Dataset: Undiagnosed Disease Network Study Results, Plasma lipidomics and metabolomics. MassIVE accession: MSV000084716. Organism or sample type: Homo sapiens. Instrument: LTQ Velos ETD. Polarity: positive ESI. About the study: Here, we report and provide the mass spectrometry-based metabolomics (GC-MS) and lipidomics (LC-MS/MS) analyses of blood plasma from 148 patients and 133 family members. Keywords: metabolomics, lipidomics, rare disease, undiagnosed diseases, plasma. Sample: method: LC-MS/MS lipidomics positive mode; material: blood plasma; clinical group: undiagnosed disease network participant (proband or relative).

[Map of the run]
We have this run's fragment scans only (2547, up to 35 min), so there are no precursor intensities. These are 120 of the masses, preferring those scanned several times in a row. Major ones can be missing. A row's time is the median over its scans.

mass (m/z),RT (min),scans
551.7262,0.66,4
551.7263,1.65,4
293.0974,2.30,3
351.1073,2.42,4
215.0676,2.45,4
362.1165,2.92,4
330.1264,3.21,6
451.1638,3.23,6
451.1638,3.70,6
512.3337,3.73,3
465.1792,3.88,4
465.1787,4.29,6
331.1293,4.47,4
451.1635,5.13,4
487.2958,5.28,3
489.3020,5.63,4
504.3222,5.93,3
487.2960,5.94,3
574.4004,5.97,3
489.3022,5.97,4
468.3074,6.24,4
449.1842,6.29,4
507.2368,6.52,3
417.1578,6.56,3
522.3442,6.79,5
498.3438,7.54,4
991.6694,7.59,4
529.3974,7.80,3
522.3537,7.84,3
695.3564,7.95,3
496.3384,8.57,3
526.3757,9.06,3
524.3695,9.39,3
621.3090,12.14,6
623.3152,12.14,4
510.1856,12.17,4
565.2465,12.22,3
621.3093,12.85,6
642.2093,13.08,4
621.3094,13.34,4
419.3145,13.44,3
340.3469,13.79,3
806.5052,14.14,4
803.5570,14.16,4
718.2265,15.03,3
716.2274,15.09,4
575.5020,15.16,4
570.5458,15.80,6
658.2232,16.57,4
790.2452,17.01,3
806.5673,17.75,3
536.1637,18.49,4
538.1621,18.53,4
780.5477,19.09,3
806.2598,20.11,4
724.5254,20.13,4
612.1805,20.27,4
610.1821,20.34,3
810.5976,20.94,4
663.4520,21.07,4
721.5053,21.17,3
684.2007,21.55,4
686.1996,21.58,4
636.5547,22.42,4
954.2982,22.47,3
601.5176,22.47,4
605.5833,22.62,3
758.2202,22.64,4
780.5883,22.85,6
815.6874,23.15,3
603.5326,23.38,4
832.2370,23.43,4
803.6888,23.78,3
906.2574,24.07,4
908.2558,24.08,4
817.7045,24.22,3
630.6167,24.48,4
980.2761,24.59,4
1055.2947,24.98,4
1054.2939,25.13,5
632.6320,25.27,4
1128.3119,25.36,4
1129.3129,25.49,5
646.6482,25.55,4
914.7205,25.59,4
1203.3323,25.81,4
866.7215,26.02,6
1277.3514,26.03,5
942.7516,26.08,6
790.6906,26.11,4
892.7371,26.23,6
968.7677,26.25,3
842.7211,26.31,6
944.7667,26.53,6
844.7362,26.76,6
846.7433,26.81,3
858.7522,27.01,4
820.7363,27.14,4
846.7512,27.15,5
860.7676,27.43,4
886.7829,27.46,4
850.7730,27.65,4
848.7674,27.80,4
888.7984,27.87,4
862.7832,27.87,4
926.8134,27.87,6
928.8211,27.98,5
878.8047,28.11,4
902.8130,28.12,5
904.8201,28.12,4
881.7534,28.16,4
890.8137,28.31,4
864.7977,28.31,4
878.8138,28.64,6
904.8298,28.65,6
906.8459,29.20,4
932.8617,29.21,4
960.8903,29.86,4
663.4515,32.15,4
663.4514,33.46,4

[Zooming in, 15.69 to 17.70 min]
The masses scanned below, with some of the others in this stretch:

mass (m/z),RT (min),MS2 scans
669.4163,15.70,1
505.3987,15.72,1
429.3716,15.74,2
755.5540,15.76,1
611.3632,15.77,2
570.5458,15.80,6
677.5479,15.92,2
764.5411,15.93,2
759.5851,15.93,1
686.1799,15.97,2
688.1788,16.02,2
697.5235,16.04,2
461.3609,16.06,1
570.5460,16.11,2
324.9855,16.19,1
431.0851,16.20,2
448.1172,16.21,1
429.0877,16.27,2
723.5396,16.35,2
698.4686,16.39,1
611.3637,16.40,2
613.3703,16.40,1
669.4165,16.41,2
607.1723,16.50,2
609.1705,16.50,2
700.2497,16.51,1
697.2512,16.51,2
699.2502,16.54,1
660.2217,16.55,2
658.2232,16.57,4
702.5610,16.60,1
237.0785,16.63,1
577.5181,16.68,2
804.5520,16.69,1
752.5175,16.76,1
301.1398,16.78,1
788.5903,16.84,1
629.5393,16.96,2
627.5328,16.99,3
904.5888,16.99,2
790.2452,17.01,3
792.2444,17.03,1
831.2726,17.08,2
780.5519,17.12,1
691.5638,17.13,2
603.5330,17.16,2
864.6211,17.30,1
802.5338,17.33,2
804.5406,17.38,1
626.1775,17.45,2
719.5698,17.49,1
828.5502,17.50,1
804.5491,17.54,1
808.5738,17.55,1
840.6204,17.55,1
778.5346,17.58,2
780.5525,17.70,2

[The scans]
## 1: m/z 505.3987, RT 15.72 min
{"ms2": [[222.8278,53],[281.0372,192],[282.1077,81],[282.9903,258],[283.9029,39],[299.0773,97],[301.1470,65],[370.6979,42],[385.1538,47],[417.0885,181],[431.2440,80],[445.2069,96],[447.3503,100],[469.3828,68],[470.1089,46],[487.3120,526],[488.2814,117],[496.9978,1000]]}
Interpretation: Ion formula probably C30H53N2O4+. This scan alone may not settle the call. Some main peaks are unassigned, so the spectrum may be mixed.

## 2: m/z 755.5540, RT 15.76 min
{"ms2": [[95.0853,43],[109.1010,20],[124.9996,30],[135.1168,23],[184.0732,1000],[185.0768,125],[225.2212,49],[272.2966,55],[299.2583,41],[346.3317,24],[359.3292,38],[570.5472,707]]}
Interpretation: Formula candidates: C45H75N2O7+, score 0.19. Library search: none.

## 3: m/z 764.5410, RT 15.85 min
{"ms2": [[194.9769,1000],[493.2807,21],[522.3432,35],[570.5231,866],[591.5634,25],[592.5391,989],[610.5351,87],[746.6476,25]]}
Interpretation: Ion formula probably C40H79NO10P+.

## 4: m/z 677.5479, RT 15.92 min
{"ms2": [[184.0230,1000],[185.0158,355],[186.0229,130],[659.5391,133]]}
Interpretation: Ion formula probably C37H76N2O6P+. The selected precursor is its M+2 isotope peak.

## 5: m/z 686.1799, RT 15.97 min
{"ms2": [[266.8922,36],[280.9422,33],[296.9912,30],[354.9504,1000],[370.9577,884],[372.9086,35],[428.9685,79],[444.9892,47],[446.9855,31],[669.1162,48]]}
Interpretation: Likely siloxane background ion. This scan alone may not settle the call.

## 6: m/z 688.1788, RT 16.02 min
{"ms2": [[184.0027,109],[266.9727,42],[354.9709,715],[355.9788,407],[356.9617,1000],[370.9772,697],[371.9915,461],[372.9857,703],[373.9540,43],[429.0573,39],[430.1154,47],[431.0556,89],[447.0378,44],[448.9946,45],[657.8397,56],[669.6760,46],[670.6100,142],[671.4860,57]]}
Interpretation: Likely siloxane background ion. This scan alone may not settle the call.

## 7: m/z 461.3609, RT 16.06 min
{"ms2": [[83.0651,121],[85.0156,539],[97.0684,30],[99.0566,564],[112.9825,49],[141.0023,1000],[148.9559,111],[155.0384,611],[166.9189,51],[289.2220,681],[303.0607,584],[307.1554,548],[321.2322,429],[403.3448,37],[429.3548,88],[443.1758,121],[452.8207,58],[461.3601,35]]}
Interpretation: Ion formula probably C29H49O4+. This scan alone may not settle the call. Some main peaks are unassigned, so the spectrum may be mixed.

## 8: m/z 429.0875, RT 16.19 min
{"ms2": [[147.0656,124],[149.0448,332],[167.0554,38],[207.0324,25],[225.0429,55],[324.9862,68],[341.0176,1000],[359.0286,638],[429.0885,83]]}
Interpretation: Likely siloxane background ion.

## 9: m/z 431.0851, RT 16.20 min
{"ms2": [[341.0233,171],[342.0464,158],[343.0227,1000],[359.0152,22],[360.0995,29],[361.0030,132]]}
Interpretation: Likely inorganic or metal-containing ion. This scan alone may not settle the call.

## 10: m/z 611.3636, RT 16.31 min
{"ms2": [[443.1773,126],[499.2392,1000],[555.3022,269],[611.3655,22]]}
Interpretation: Ion formula probably C40H52O3P+. Likely class: Benzene and substituted derivatives.
Possible structures for C40H51O3P [M+H]+ (probability):
  CC(C)(C)c1ccc(OP(Oc2ccc(-c3ccccc3)cc2)Oc2ccc(C(C)(C)C)cc2C(C)(C)C)c(C(C)(C)C)c1 (in silico) 10%
  something else 90%
Fragment ions:
  443.1773 C28H28O3P+
  499.2392 C32H36O3P+
  555.3022 C36H44O3P+ (C4H8 lost)
  611.3655 C40H52O3P+ (precursor)

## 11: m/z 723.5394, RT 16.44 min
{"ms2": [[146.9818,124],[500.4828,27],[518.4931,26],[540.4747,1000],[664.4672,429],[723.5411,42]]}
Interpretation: A weak lead: SM 34:2;O2, C39H77N2O6P, [M+Na]+.
Fragment ions:
  146.9818 C2H5NaO4P+
  664.4672 C36H68NNaO6P+ (C3H9N lost)
  723.5411 C39H77N2NaO6P+ (precursor)

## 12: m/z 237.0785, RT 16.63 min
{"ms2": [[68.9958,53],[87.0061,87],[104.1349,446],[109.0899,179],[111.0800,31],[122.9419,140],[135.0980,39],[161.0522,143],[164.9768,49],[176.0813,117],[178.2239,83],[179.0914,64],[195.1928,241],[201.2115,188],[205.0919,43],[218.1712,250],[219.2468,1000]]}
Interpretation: Ion formula probably C12H14ClN2O+. This scan alone may not settle the call. Some main peaks are unassigned, so the spectrum may be mixed.

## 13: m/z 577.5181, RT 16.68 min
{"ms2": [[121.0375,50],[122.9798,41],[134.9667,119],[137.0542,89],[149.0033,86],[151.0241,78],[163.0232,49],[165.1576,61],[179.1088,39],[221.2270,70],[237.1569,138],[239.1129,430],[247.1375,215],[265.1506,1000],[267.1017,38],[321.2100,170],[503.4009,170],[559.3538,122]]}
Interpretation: Ion formula C37H69O4+; adduct and structure open. This scan alone may not settle the call. Some main peaks are unassigned, so the spectrum may be mixed.

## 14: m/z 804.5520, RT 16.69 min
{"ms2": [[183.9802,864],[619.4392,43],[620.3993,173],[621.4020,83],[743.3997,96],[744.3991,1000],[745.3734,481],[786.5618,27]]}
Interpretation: Ion formula C46H79NO8P+; adduct and structure open. This scan alone may not settle the call. Some main peaks are unassigned, so the spectrum may be mixed.

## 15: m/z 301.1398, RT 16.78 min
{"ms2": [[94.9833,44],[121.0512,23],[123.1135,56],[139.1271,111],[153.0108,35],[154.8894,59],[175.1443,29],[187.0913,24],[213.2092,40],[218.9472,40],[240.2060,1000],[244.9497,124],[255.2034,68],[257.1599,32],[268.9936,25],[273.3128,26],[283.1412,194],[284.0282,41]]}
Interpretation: Ion formula C16H22NaO4+; adduct and structure open. This ion alone may not settle the call.

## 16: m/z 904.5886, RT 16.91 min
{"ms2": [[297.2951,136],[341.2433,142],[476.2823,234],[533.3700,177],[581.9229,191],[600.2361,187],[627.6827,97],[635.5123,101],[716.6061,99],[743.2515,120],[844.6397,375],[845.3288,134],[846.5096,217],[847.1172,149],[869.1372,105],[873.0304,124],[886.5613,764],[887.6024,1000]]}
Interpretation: Ion formula probably C47H87NO13P+. Some main peaks are unassigned, so the spectrum may be mixed.

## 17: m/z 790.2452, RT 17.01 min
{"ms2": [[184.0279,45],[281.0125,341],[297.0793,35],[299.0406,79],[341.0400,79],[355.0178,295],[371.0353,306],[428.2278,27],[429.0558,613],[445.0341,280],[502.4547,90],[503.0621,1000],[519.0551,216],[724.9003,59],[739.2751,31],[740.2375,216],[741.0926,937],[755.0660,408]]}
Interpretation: Likely siloxane background ion. This scan alone may not settle the call.

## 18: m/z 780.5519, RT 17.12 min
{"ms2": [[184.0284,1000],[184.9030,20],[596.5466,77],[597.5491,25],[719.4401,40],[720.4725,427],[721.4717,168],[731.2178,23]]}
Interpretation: Ion formula probably C44H79NO8P+. This scan alone may not settle the call.
Fragment ions:
  184.0284 C8H9O3P+•
  720.4725 C41H69O8P+•

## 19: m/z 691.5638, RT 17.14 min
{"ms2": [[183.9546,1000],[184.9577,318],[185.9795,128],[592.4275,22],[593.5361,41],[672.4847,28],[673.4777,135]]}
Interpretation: Likely inorganic or metal-containing ion. This scan alone may not settle the call.

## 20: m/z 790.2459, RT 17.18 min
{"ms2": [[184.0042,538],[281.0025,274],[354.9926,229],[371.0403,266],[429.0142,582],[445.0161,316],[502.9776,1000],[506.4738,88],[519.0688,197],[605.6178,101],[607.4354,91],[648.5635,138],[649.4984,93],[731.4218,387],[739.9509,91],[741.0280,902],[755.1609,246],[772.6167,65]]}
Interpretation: Likely siloxane background ion. This scan alone may not settle the call.

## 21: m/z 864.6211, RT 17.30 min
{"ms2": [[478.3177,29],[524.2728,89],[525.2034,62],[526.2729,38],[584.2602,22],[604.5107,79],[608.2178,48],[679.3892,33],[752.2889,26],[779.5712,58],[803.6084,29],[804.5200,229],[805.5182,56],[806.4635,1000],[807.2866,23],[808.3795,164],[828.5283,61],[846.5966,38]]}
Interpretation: Ion formula probably C46H90NO11S+. This scan alone may not settle the call. Some main peaks are unassigned, so the spectrum may be mixed.

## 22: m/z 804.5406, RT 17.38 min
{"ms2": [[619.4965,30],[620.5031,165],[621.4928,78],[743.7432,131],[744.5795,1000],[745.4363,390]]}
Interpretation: Ion formula C44H78NNaO8P+; adduct and structure open. The selected precursor is its M+2 isotope peak.

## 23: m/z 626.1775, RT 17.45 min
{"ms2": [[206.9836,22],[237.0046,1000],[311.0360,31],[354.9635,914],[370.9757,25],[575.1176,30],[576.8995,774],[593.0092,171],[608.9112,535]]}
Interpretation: Likely siloxane background ion. This scan alone may not settle the call.

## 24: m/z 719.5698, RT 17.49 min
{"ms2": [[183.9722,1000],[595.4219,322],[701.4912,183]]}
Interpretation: Ion formula probably C39H80N2O7P+. This scan alone may not settle the call. Some main peaks are unassigned, so the spectrum may be mixed.

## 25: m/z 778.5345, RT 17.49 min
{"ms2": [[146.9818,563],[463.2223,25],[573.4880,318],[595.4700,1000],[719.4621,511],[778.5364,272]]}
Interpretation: Ion formula probably C42H78NNaO8P+. Likely class: Glycerophospholipids.
Fragment ions:
  146.9818 C2H5NaO4P+
  573.4880 C37H65O4+
  719.4621 C39H69NaO8P+ (C3H9N lost)
  778.5364 C42H78NNaO8P+ (precursor)

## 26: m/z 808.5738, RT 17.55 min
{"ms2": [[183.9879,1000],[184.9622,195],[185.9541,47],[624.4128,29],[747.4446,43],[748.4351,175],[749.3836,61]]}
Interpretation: Ion formula probably C46H81NO8P+. The selected precursor is its M+2 isotope peak.

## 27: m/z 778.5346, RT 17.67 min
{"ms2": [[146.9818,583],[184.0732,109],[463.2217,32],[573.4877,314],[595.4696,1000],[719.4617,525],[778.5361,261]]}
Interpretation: Ion formula probably C42H78NNaO8P+. Likely class: Glycerophospholipids.
Fragment ions:
  146.9818 C2H5NaO4P+
  573.4877 C37H65O4+
  719.4617 C39H69NaO8P+ (C3H9N lost)
  778.5361 C42H78NNaO8P+ (precursor)

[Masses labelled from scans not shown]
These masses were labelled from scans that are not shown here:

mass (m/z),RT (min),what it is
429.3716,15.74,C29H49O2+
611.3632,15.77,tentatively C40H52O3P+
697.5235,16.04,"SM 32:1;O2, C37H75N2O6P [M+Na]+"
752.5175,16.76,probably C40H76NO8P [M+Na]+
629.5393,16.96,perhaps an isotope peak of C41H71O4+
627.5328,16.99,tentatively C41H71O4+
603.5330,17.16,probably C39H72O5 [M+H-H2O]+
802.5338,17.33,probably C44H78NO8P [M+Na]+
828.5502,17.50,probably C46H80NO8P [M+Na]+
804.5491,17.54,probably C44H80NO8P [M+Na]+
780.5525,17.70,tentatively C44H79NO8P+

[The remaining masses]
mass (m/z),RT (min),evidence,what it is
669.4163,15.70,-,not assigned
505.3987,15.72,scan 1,tentatively C30H53N2O4+ (the spectrum may be mixed)
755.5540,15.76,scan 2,not assigned
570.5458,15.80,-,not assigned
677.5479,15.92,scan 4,perhaps an isotope peak of C37H76N2O6P+
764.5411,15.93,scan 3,tentatively C40H79NO10P+
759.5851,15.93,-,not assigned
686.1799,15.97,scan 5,probably a siloxane background ion
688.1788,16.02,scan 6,probably a siloxane background ion
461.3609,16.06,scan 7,tentatively C29H49O4+ (the spectrum may be mixed)
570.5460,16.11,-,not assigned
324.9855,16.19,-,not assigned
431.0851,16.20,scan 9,probably an inorganic or metal-containing ion
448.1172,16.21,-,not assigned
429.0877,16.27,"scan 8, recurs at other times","probably a siloxane background ion (perhaps background, or a peak's tail)"
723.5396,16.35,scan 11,"tentatively SM 34:2;O2, C39H77N2O6P [M+Na]+"
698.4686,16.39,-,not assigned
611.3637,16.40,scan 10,tentatively C40H52O3P+
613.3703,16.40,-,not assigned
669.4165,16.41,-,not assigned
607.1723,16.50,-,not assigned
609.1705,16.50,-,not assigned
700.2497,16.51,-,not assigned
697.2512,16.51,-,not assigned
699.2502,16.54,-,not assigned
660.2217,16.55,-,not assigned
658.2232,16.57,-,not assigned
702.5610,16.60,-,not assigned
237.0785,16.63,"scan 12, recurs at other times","tentatively C12H14ClN2O+ (the spectrum may be mixed) (perhaps background, or a peak's tail)"
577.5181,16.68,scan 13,probably C37H69O4+ (the spectrum may be mixed)
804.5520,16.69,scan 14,probably C46H79NO8P+ (the spectrum may be mixed)
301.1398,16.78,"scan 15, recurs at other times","probably C16H22NaO4+ (perhaps background, or a peak's tail)"
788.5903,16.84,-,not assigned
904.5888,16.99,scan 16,tentatively C47H87NO13P+ (the spectrum may be mixed)
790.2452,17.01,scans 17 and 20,probably a siloxane background ion
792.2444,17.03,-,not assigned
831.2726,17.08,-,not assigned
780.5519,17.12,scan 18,tentatively C44H79NO8P+
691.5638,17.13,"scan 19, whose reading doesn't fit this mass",not assigned
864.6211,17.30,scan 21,tentatively C46H90NO11S+ (the spectrum may be mixed)
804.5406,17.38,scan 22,perhaps an isotope peak of C44H78NNaO8P+
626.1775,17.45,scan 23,probably a siloxane background ion
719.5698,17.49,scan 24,tentatively C39H80N2O7P+ (the spectrum may be mixed)
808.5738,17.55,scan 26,perhaps an isotope peak of C46H81NO8P+
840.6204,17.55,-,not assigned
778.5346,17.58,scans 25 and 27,tentatively C42H78NNaO8P+